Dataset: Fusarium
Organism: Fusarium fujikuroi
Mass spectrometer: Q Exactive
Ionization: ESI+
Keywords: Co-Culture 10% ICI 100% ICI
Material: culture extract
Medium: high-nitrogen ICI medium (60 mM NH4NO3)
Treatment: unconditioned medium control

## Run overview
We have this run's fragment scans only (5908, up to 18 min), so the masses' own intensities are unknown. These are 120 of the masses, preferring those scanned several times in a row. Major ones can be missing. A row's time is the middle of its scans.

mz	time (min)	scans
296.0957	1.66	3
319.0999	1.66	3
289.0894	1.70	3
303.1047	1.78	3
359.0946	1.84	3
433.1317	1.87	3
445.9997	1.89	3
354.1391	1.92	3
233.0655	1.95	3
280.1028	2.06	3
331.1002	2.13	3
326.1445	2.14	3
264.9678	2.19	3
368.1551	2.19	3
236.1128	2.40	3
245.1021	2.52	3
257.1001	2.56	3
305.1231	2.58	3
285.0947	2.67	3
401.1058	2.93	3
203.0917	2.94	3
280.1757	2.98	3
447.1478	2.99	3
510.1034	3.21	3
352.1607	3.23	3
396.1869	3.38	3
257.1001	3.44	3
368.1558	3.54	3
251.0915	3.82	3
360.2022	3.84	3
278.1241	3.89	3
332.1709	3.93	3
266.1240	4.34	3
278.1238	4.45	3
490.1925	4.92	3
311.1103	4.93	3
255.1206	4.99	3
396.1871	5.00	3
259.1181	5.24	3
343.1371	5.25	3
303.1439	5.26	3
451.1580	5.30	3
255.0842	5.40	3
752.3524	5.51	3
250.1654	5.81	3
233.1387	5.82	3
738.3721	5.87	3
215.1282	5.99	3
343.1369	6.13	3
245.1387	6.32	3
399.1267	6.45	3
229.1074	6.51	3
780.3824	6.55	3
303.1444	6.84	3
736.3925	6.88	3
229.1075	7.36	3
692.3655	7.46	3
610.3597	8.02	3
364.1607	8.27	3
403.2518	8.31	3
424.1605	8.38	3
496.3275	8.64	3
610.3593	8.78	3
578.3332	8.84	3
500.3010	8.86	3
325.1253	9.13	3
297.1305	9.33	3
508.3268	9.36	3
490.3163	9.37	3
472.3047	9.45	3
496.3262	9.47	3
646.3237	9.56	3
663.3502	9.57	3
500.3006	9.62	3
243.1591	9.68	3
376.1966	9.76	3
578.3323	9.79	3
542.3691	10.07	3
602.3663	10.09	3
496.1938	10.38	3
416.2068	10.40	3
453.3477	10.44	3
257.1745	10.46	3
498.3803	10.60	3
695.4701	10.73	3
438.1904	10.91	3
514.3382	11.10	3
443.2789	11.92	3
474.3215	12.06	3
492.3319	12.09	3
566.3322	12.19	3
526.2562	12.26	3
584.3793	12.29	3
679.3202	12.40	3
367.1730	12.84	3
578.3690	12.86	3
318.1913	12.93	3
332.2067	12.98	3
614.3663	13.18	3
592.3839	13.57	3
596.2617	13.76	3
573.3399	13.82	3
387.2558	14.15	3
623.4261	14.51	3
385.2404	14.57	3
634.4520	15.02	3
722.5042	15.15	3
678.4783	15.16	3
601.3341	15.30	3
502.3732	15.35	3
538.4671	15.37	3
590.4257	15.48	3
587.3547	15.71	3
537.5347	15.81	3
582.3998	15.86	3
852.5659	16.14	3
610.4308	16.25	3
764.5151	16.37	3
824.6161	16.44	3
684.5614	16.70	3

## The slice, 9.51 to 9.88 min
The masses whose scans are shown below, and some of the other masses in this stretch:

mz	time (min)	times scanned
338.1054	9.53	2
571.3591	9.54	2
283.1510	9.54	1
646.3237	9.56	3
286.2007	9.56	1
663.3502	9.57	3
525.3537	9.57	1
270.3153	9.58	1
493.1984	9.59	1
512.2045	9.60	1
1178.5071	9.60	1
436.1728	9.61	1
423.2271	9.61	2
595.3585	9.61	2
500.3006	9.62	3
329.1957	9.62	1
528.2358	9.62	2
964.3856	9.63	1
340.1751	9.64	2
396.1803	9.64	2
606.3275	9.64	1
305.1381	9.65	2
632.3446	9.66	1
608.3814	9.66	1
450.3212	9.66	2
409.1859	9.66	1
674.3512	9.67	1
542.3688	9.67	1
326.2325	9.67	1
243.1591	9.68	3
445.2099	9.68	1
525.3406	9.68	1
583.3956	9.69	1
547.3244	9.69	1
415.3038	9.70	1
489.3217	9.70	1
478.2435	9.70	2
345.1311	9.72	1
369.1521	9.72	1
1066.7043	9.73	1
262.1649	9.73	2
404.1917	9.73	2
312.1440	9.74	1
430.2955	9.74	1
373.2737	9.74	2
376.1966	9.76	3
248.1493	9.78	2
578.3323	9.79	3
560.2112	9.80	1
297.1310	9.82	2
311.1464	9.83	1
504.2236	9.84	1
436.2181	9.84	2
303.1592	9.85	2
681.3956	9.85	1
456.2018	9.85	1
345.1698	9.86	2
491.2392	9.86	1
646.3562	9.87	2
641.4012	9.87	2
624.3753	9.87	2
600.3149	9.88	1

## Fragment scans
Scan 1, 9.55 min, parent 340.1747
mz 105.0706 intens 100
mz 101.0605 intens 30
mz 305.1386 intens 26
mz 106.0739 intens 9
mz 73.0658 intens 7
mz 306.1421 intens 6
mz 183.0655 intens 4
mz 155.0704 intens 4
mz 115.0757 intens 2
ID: C17H26NO6+; most likely C17H22O6 as [M+NH4]+. No structure assigned. Estimated probability 0.98.
Peak assignments:
  73.0658 C4H9O+
  101.0605 C5H9O2+
  105.0706 C8H9+
  305.1386 C17H21O5+ (loss of H2O + NH3)

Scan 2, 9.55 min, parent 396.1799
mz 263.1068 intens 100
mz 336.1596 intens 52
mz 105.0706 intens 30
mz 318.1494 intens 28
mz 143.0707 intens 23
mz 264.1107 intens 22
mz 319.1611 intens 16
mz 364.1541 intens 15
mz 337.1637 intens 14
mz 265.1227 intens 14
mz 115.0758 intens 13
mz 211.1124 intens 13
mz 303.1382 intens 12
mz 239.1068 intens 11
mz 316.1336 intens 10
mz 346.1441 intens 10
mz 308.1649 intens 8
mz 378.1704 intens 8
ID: Composition C23H26NO5+; not identified further. Estimated probability 1.00.
Peak assignments:
  105.0706 C8H9+
  115.0758 C6H11O2+
  211.1124 C15H15O+
  239.1068 C16H15O2+
  263.1068 C18H15O2+
  265.1227 C18H17O2+
  303.1382 C21H19O2+ (loss of C2H7NO3)
  308.1649 C20H22NO2+ (loss of C3H4O3)
  316.1336 C21H18NO2+
  318.1494 C21H20NO2+ (loss of C2H6O3)
  336.1596 C21H22NO3+ (loss of C2H4O2)
  346.1441 C22H20NO3+
  364.1541 C22H22NO4+ (loss of CH4O)
  378.1704 C23H24NO4+ (loss of H2O)

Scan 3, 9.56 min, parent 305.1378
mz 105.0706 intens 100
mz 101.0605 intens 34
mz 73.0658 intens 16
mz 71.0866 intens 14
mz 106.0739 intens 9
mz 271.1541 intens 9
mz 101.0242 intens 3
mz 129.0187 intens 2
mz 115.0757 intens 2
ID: Elutes with scan 1, and together they fit one molecule, C17H22O6, as [M+NH4]+ there and [M+H-H2O]+ here. So this ion is probably C17H21O5+.
Peak assignments:
  71.0866 C5H11+
  73.0658 C4H9O+
  101.0605 C5H9O2+
  105.0706 C8H9+

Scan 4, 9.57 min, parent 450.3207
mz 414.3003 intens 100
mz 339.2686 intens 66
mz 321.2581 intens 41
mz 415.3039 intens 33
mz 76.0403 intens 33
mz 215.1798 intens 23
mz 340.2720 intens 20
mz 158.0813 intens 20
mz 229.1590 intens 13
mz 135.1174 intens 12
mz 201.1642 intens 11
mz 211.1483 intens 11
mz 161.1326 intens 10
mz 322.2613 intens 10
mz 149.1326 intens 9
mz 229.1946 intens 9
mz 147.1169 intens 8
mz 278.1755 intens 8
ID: Glycoursodeoxycholic acid, CC(CCC(=O)NCC(=O)O)C1CCC2C3C(O)CC4CC(O)CCC4(C)C3CCC12C or a close isomer (C26H43NO5, [M+H]+). Estimated probability 0.96. Class: Steroids and steroid derivatives.
Peak assignments:
  76.0403 C2H6NO2+
  135.1174 C10H15+
  147.1169 C11H15+
  149.1326 C11H17+
  158.0813 C7H12NO3+
  161.1326 C12H17+
  201.1642 C15H21+
  211.1483 C16H19+
  215.1798 C16H23+
  229.1590 C16H21O+
  278.1755 C16H24NO3+
  321.2581 C24H33+
  339.2686 C24H35O+
  414.3003 C26H40NO3+ (loss of 2 H2O)

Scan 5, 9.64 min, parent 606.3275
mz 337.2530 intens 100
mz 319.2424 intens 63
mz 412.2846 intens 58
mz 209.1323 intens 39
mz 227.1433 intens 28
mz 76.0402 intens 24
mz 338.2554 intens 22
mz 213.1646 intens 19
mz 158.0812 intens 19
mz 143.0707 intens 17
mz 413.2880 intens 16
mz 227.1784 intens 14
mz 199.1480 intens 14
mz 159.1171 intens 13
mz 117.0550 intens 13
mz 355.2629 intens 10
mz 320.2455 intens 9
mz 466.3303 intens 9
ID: Ion formula probably C32H48NO10+. Estimated probability 0.55.
Peak assignments:
  76.0402 C2H6NO2+
  117.0550 C5H9O3+
  158.0812 C7H12NO3+
  159.1171 C12H15+
  199.1480 C15H19+
  209.1323 C16H17+
  213.1646 C16H21+
  227.1433 C16H19O+
  319.2424 C24H31+
  337.2530 C24H33O+
  355.2629 C24H35O2+
  412.2846 C26H38NO3+

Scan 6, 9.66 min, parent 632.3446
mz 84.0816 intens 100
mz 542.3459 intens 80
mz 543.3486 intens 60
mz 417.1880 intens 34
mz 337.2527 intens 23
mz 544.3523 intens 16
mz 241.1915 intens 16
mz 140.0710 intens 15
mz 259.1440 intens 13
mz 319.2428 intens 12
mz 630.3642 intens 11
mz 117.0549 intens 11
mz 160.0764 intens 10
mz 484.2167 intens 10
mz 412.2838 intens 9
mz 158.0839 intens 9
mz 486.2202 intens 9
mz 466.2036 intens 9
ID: C35H46N5O6+; most likely C35H45N5O6 as [M+H]+. No structure assigned. Estimated probability 0.93. Class: Carboxylic acids and derivatives.
Structure candidates for C35H45N5O6 [M+H]+, most likely first:
  COn1cc(CC2NC(=O)C(CCCCCCO)NC(=O)C3CCCCN3C(=O)C(Cc3ccccc3)NC2=O)c2ccccc21 (26%)
  none of these (74%)
Peak assignments:
  84.0816 C5H10N+
  117.0549 C5H9O3+
  140.0710 C7H10NO2+
  160.0764 C10H10NO+
  241.1915 C13H25N2O2+
  319.2428 C24H31+
  486.2202 C32H28N3O2+
  543.3486 C34H45N3O3+•

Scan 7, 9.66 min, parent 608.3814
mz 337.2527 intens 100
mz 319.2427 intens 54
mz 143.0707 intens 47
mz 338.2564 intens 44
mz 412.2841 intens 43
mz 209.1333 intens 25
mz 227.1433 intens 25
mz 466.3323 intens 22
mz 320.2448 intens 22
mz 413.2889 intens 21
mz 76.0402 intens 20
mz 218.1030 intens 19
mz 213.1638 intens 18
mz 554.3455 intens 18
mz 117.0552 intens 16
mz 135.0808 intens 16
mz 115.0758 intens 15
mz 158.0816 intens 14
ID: C33H54NO9+; most likely C33H53NO9 as [M+H]+. No structure assigned. Estimated probability 0.79.
Peak assignments:
  76.0402 C2H6NO2+
  115.0758 C6H11O2+
  117.0552 C5H9O3+
  135.0808 C9H11O+
  158.0816 C7H12NO3+
  209.1333 C16H17+
  213.1638 C16H21+
  218.1030 C9H16NO5+
  227.1433 C16H19O+
  319.2427 C24H31+
  337.2527 C24H33O+
  466.3323 C30H44NO3+
  554.3455 C30H50O9+•

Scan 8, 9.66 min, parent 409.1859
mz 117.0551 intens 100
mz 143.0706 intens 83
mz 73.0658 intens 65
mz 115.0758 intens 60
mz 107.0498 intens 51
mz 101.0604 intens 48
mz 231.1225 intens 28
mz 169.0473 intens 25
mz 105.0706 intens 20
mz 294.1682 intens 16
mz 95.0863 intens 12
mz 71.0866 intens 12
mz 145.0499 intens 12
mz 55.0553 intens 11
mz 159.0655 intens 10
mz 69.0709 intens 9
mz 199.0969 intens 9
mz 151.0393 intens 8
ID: Tentative formulas, best first: C21H29O8+ 0.81. If right, neutral C21H28O8, [M+H]+. Under C21H29O8+: fragment formulas: 231.1225 C11H19O5+, 199.0969 C10H15O4+, 159.0655 C7H11O4+, 151.0393 C8H7O3+, 145.0499 C6H9O4+, 117.0551 C5H9O3+, 115.0758 C6H11O2+, 107.0498 C7H7O+, 105.0706 C8H9+, 101.0604 C5H9O2+, 95.0863 C7H11+, 73.0658 C4H9O+, 71.0866 C5H11+, 69.0709 C5H9+, 55.0553 C4H7+.

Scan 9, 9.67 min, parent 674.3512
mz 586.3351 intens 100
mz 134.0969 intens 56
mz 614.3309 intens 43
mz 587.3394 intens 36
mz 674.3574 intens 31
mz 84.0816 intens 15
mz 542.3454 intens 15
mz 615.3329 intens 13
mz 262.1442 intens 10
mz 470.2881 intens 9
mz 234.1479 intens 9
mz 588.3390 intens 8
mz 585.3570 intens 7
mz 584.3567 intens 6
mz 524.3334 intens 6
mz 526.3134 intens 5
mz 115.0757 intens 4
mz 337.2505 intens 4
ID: Precursor loses C2H4O2 to 614.3309. Low-mass fragments fit 134.0969 C9H12N+, 84.0816 C5H10N+. Possible markers: 84.0816 (lysine or pipecolate immonium).

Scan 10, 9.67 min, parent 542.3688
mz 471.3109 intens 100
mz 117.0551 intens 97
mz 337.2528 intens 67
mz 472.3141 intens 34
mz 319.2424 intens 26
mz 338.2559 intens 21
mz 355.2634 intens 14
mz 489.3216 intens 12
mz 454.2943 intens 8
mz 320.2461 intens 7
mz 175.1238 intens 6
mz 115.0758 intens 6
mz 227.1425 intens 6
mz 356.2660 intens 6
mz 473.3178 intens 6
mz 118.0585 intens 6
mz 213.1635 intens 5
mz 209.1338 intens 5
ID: C29H52NO8+; most likely C29H48O8 as [M+NH4]+. No structure assigned. Estimated probability 0.97.
Peak assignments:
  115.0758 C6H11O2+
  117.0551 C5H9O3+
  209.1338 C16H17+
  213.1635 C16H21+
  471.3109 C29H43O5+
  489.3216 C29H45O6+ (loss of 2 H2O + NH3)

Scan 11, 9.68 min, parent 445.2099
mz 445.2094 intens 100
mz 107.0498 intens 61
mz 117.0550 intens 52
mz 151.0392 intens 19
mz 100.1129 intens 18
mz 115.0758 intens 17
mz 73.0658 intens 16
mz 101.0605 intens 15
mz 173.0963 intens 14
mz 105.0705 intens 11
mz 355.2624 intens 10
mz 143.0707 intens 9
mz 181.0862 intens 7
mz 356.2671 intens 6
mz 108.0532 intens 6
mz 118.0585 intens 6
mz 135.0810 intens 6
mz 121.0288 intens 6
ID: C25H30N2NaO4+; most likely C25H30N2O4 as [M+Na]+. No structure assigned. This ion alone may not settle the call. Estimated probability 0.74.
Peak assignments:
  73.0658 C4H9O+
  100.1129 C6H14N+
  101.0605 C5H9O2+
  105.0705 C8H9+
  107.0498 C7H7O+
  115.0758 C6H11O2+
  117.0550 C5H9O3+
  121.0288 C7H5O2+
  135.0810 C9H11O+
  151.0392 C8H7O3+
  173.0963 C12H13O+
  181.0862 C10H13O3+
  445.2094 C25H30N2NaO4+ (precursor)

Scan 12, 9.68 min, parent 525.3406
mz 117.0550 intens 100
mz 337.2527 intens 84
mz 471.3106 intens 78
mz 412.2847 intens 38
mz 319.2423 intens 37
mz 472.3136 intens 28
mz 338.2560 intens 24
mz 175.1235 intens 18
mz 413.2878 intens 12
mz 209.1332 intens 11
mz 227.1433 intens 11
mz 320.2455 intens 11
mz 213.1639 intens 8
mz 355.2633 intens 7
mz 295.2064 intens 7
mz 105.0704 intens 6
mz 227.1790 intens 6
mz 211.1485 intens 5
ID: Elutes with scan 10, and together they fit one molecule, C29H48O8, as [M+NH4]+ there and [M+H]+ here. That would make the ion C29H49O8+.
Peak assignments:
  105.0704 C8H9+
  117.0550 C5H9O3+
  209.1332 C16H17+
  211.1485 C16H19+
  213.1639 C16H21+
  227.1433 C16H19O+
  412.2847 C23H40O6+•
  471.3106 C29H43O5+ (loss of 3 H2O)

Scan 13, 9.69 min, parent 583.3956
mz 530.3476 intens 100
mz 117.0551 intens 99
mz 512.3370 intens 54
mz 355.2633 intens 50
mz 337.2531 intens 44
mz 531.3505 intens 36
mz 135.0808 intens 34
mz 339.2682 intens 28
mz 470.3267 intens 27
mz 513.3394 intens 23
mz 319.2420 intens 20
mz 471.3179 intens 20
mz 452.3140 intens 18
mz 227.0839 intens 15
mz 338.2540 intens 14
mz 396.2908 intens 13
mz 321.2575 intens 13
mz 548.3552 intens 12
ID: C31H55N2O8+; most likely C31H51NO8 as [M+NH4]+. No structure assigned. Estimated probability 0.71.
Peak assignments:
  117.0551 C5H9O3+
  135.0808 C9H11O+
  319.2420 C24H31+
  452.3140 C26H44O6+•
  470.3267 C29H44NO4+
  512.3370 C31H46NO5+
  530.3476 C31H48NO6+ (loss of 2 H2O + NH3)

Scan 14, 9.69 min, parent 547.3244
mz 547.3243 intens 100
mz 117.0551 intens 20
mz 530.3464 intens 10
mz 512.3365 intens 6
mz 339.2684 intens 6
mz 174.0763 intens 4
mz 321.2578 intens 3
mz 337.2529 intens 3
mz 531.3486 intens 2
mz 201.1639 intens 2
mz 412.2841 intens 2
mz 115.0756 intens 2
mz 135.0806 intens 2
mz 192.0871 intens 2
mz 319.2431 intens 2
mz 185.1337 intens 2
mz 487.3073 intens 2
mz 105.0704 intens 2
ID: Appears at about the same time as scan 10, and together they fit one molecule, C29H48O8, as [M+NH4]+ there and [M+Na]+ here. That would make the ion C29H48NaO8+.
Peak assignments:
  105.0704 C8H9+
  115.0756 C6H11O2+
  117.0551 C5H9O3+
  135.0806 C9H11O+
  185.1337 C14H17+
  201.1639 C15H21+
  337.2529 C22H34NaO+
  412.2841 C23H40O6+•
  547.3243 C29H48NaO8+ (precursor)

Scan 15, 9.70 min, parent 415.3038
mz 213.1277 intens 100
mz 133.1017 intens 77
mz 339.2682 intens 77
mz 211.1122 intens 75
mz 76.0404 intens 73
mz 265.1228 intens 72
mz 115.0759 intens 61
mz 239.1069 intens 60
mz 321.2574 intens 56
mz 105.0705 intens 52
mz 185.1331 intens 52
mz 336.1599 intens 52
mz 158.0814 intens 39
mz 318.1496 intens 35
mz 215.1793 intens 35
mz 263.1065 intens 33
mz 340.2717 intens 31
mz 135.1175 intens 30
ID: [M+H-2H2O]+ of C26H43NO5; a weak lead is glycodeoxycholic acid, CC(CCC(=O)NCC(=O)O)C1CCC2C3CCC4CC(O)CCC4(C)C3CC(O)C12C or something close to it. What was isolated is the M+1 isotope of that ion. Estimated probability 0.64.

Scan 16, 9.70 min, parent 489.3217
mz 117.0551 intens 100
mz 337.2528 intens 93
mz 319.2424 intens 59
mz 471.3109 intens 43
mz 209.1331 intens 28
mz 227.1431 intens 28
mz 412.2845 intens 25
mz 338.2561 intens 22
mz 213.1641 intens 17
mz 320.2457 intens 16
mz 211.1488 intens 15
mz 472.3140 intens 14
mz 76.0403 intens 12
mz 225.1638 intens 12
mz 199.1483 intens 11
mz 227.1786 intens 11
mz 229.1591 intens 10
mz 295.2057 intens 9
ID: Appears at about the same time as scan 10, and the two masses fit one molecule, C29H48O8, as [M+NH4]+ there and [M+H-2H2O]+ here. The ion is then C29H45O6+.
Peak assignments:
  117.0551 C5H9O3+
  199.1483 C15H19+
  209.1331 C16H17+
  211.1488 C16H19+
  213.1641 C16H21+
  225.1638 C17H21+
  227.1431 C16H19O+
  229.1591 C16H21O+
  295.2057 C21H27O+
  337.2528 C24H33O+
  412.2845 C23H40O6+•
  471.3109 C29H43O5+ (loss of H2O)

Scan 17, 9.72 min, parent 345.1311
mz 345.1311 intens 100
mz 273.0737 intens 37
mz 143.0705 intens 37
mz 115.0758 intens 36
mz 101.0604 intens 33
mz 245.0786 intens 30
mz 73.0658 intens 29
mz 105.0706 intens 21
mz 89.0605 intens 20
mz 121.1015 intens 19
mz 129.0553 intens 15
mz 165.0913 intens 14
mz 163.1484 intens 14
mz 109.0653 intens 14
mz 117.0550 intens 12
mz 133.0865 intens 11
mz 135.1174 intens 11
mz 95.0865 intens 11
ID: Elutes with scan 1, and together they fit one molecule, C17H22O6, as [M+NH4]+ there and [M+Na]+ here. Without that clue: Low-mass fragments fit 163.1484 C12H19+, 135.1174 C10H15+, 133.0865 C6H13O3+, 129.0553 C6H9O3+, 121.1015 C9H13+, 117.0550 C5H9O3+, 109.0653 C7H9O+, 105.0706 C8H9+, 101.0604 C5H9O2+, 95.0865 C7H11+, 89.0605 C4H9O2+, 73.0658 C4H9O+. Possible markers: 133.0865 (polyethylene glycol unit), 89.0605 (polyethylene glycol unit).

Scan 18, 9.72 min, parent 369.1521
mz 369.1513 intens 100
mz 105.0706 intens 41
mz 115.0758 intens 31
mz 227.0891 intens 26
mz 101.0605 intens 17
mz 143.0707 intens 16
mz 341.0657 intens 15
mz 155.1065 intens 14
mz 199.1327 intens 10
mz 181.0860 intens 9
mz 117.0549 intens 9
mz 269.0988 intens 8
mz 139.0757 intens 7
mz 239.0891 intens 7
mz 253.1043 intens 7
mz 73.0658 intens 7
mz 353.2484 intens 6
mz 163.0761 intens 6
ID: Low-mass fragments fit 117.0549 C5H9O3+, 105.0706 C8H9+, 101.0605 C5H9O2+, 73.0658 C4H9O+. Tentative formulas, best first: C22H25O3S+ 0.21; C16H26NaO8+ 0.13.

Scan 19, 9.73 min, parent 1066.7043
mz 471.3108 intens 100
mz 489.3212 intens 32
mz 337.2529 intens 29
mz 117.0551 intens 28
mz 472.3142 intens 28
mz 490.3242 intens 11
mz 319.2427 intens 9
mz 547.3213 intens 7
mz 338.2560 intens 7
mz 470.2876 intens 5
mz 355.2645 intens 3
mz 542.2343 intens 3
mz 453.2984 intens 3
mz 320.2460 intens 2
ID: Appears at about the same time as scan 10, and together they fit one molecule, C29H48O8, as [M+NH4]+ there and [2M+NH4]+ here. So this ion is probably C58H100NO16+.
Peak assignments:
  117.0551 C5H9O3+
  319.2427 C24H31+
  337.2529 C24H33O+
  470.2876 C35H36N+
  471.3108 C29H43O5+
  489.3212 C29H45O6+

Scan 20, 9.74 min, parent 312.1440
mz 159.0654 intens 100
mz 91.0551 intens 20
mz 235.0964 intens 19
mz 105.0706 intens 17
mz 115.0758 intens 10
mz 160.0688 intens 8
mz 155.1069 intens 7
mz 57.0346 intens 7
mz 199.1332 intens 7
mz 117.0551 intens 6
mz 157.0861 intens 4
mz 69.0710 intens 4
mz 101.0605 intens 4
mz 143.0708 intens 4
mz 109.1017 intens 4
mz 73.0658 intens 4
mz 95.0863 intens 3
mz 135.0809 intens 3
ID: C15H22NO6+; most likely C15H18O6 as [M+NH4]+. No structure assigned. Estimated probability 0.99.
Peak assignments:
  57.0346 C3H5O+
  69.0710 C5H9+
  91.0551 C7H7+
  101.0605 C5H9O2+
  105.0706 C8H9+
  115.0758 C6H11O2+
  117.0551 C5H9O3+
  155.1069 C9H15O2+
  157.0861 C8H13O3+
  159.0654 C7H11O4+
  199.1332 C11H19O3+
  235.0964 C13H15O4+ (loss of C2H7NO2)

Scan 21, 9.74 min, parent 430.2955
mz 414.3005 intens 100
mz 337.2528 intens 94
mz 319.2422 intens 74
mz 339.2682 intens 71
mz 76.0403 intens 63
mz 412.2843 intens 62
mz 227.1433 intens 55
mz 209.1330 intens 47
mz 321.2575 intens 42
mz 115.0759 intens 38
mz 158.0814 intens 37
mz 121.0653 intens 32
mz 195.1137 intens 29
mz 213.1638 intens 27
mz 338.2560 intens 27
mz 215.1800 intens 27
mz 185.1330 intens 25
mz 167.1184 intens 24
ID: Composition C26H40NO4+; not identified further. Estimated probability 0.94. Class: Steroids and steroid derivatives. This scan alone may not settle the call.
Peak assignments:
  76.0403 C2H6NO2+
  115.0759 C6H11O2+
  121.0653 C8H9O+
  158.0814 C7H12NO3+
  185.1330 C14H17+
  209.1330 C16H17+
  213.1638 C16H21+
  215.1800 C16H23+
  227.1433 C16H19O+
  319.2422 C24H31+
  321.2575 C24H33+
  337.2528 C24H33O+ (loss of C2H7NO3)
  339.2682 C24H35O+ (loss of C2H5NO3)
  412.2843 C26H38NO3+ (loss of H2O)

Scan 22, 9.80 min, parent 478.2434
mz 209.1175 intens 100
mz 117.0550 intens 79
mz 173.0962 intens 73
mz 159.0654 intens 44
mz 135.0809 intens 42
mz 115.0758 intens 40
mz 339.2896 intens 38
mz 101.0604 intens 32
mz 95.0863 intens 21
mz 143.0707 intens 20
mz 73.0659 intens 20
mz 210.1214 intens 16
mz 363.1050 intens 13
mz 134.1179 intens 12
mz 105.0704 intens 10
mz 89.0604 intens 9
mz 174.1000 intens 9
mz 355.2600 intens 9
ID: [M+NH4]+ of C25H32O8; a weak lead is CC(=O)OCC(O)COc1ccc(C(C)(C)c2ccc(OCC(O)COC(C)=O)cc2)cc1 or something close to it. Estimated probability 0.50. Class: Benzene and substituted derivatives.
Structure candidates for C25H32O8 [M+NH4]+, most likely first:
  CC(=O)OCC(O)COc1ccc(C(C)(C)c2ccc(OCC(O)COC(C)=O)cc2)cc1 (23%)
  CC(=O)OCC(O)COc1ccc(C(C)(C)c2ccc(OCC(CO)OC(C)=O)cc2)cc1 (4%)
  none of these (73%)
Peak assignments:
  73.0659 C4H9O+
  89.0604 C4H9O2+
  95.0863 C7H11+
  101.0604 C5H9O2+
  105.0704 C8H9+
  115.0758 C6H11O2+
  117.0550 C5H9O3+
  135.0809 C9H11O+
  159.0654 C7H11O4+
  173.0962 C12H13O+
  209.1175 C12H17O3+

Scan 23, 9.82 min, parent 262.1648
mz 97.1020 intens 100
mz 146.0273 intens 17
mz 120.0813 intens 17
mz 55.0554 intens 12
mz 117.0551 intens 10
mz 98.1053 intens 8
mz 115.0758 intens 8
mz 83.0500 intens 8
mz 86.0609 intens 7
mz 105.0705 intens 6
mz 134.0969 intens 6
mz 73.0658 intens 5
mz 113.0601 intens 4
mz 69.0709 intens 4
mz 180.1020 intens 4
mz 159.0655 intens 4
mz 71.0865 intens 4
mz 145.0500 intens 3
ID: C12H24NO5+; most likely C12H20O5 as [M+NH4]+. No structure assigned. Estimated probability 0.87.
Peak assignments:
  55.0554 C4H7+
  69.0709 C5H9+
  73.0658 C4H9O+
  83.0500 C5H7O+
  97.1020 C7H13+
  105.0705 C8H9+
  113.0601 C6H9O2+
  115.0758 C6H11O2+
  117.0551 C5H9O3+
  180.1020 C10H14NO2+

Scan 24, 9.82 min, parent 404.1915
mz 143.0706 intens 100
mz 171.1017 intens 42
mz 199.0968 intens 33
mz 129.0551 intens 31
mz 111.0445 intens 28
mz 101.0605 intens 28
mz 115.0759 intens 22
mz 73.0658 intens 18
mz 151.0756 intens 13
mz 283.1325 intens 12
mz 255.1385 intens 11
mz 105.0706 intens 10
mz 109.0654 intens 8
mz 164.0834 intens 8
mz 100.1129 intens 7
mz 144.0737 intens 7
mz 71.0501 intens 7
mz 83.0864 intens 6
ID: Tentative formulas, best first: C18H30NO9+ 0.83. Under C18H30NO9+: fragments: 255.1385 C17H19O2+, 199.0968 C10H15O4+, 171.1017 C9H15O3+, 151.0756 C9H11O2+, 129.0551 C6H9O3+, 115.0759 C6H11O2+, 111.0445 C6H7O2+, 109.0654 C7H9O+, 105.0706 C8H9+, 101.0605 C5H9O2+, 83.0864 C6H11+, 73.0658 C4H9O+, 71.0501 C4H7O+.

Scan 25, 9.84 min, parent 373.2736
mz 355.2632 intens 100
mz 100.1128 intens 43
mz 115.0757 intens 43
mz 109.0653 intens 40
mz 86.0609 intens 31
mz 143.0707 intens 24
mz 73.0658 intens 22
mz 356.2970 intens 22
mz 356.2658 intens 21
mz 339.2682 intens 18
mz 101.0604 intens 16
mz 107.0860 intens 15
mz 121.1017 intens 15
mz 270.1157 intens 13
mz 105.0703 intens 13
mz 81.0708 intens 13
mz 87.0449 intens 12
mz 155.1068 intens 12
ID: [M+H-2H2O]+ of C24H40O5; a weak lead is cholic acid, CC(CCC(=O)O)C1CCC2C3C(O)CC4CC(O)CCC4(C)C3CC(O)C12C or something close to it. Estimated probability 0.54. Class: Steroids and steroid derivatives.
Structure candidates, most likely first:
  cholic acid, CC(CCC(=O)O)C1CCC2C3C(O)CC4CC(O)CCC4(C)C3CC(O)C12C as [M+H-2H2O]+ (5%)
  Apocholic acid, CC(CCC(=O)O)C1CCC2=C3CCC4CC(O)CCC4(C)C3CC(O)C21C as [M+H-H2O]+ (4%)
  7alpha,12alpha-Dihydroxy-5beta-chol-3-en-24-oic Acid, CC(CCC(=O)O)C1CCC2C3C(O)CC4C=CCCC4(C)C3CC(O)C12C as [M+H-H2O]+ (3%)
  none of these (88%)
Peak assignments:
  73.0658 C4H9O+
  81.0708 C6H9+
  87.0449 C4H7O2+
  101.0604 C5H9O2+
  105.0703 C8H9+
  107.0860 C8H11+
  109.0653 C7H9O+
  115.0757 C6H11O2+
  121.1017 C9H13+
  155.1068 C9H15O2+
  355.2632 C24H35O2+ (loss of H2O)

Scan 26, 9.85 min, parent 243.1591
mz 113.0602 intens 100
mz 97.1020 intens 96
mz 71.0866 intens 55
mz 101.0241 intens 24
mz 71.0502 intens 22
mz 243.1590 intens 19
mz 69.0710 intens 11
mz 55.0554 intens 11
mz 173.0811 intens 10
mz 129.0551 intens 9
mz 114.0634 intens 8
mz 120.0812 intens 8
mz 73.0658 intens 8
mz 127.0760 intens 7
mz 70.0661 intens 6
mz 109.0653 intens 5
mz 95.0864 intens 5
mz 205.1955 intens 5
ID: C13H23O4+; most likely C13H22O4 as [M+H]+. No structure assigned. Estimated probability 0.81.
Peak assignments:
  55.0554 C4H7+
  69.0710 C5H9+
  71.0502 C4H7O+
  71.0866 C5H11+
  73.0658 C4H9O+
  95.0864 C7H11+
  97.1020 C7H13+
  101.0241 C4H5O3+
  109.0653 C7H9O+
  113.0602 C6H9O2+
  127.0760 C7H11O2+
  129.0551 C6H9O3+
  173.0811 C8H13O4+ (loss of C5H10)
  243.1590 C13H23O4+ (precursor)

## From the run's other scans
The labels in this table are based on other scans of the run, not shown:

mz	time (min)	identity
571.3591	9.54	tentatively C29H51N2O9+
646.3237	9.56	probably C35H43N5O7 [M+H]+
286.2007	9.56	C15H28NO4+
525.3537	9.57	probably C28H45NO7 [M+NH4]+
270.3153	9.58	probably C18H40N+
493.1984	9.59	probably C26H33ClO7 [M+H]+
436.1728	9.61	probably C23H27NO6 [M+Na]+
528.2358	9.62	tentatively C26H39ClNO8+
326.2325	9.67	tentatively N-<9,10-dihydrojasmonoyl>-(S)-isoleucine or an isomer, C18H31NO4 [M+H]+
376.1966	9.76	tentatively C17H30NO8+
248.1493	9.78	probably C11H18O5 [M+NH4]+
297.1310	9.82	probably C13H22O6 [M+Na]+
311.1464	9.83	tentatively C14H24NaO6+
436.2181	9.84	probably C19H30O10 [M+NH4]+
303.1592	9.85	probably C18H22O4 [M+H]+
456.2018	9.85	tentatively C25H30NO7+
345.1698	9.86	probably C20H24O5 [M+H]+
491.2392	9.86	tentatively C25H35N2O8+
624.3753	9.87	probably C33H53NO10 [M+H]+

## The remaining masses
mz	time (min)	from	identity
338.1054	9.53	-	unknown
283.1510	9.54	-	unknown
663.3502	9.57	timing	probably [M+NH4]+ of the molecule that gives 646.3237 (C35H43N5O7)
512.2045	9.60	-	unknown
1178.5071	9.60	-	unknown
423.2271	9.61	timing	probably [M+H]+ of the molecule that gives 445.2099 (C25H30N2O4)
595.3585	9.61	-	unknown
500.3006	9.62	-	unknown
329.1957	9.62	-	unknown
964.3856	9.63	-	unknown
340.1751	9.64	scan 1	probably C17H22O6 [M+NH4]+
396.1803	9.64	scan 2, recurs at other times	C23H26NO5+ (perhaps background, or a peak's tail)
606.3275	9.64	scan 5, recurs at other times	tentatively C32H48NO10+ (perhaps background, or a peak's tail)
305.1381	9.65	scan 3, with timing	probably [M+H-H2O]+ of the molecule that gives 340.1751 (C17H22O6)
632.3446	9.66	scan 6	probably C35H45N5O6 [M+H]+
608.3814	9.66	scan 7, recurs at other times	probably C33H53NO9 [M+H]+ (perhaps background, or a peak's tail)
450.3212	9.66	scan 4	Glycoursodeoxycholic acid or an isomer, C26H43NO5 [M+H]+
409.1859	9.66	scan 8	unknown
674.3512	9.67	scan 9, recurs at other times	unknown (perhaps background, or a peak's tail)
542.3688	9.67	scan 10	probably C29H48O8 [M+NH4]+
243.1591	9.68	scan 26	probably C13H22O4 [M+H]+
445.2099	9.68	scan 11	probably C25H30N2O4 [M+Na]+
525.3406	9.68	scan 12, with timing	probably [M+H]+ of the molecule that gives 542.3688 (C29H48O8)
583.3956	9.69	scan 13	probably C31H51NO8 [M+NH4]+
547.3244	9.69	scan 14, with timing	probably [M+Na]+ of the molecule that gives 542.3688 (C29H48O8)
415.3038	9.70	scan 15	perhaps an isotope peak of C26H40NO3+
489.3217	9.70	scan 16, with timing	probably [M+H-2H2O]+ of the molecule that gives 542.3688 (C29H48O8)
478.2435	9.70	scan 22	tentatively CC(=O)OCC(O)COc1ccc(C(C)(C)c2ccc(OCC(O)COC(C)=O)cc2)cc1 or an isomer, C25H32O8 [M+NH4]+, usually a lab contaminant
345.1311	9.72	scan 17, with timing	probably [M+Na]+ of the molecule that gives 340.1751 (C17H22O6)
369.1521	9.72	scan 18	unknown
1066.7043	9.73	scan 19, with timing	probably [2M+NH4]+ of the molecule that gives 542.3688 (C29H48O8)
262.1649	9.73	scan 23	probably C12H20O5 [M+NH4]+
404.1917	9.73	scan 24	unknown
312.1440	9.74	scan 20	probably C15H18O6 [M+NH4]+
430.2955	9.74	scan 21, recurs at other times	probably C26H40NO4+ (perhaps background, or a peak's tail)
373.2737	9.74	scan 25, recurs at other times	tentatively cholic acid or an isomer, C24H40O5 [M+H-2H2O]+ (perhaps background, or a peak's tail)
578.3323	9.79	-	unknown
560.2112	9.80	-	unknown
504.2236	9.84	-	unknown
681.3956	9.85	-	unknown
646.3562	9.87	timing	probably [M+Na]+ of the molecule that gives 624.3753 (C33H53NO10)
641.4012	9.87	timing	probably [M+NH4]+ of the molecule that gives 624.3753 (C33H53NO10)
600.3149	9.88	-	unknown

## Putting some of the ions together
- At 9.56 min, 2 masses probably come from one molecule, C35H43N5O7: 646.3237 [M+H]+ and 663.3502 [M+NH4]+.
- At 9.64 min, 3 masses probably come from one molecule, C17H22O6: 340.1751 [M+NH4]+, 345.1311 [M+Na]+ and 305.1381 [M+H-H2O]+.
- At 9.67 min, 5 masses probably come from one molecule, C29H48O8: 542.3688 [M+NH4]+, 525.3406 [M+H]+, 547.3244 [M+Na]+, 489.3217 [M+H-2H2O]+ and 1066.7043 [2M+NH4]+.
- At 9.68 min, 2 masses probably come from one molecule, C25H30N2O4: 445.2099 [M+Na]+ and 423.2271 [M+H]+.
- At 9.87 min, 3 masses probably come from one molecule, C33H53NO10: 624.3753 [M+H]+, 646.3562 [M+Na]+ and 641.4012 [M+NH4]+.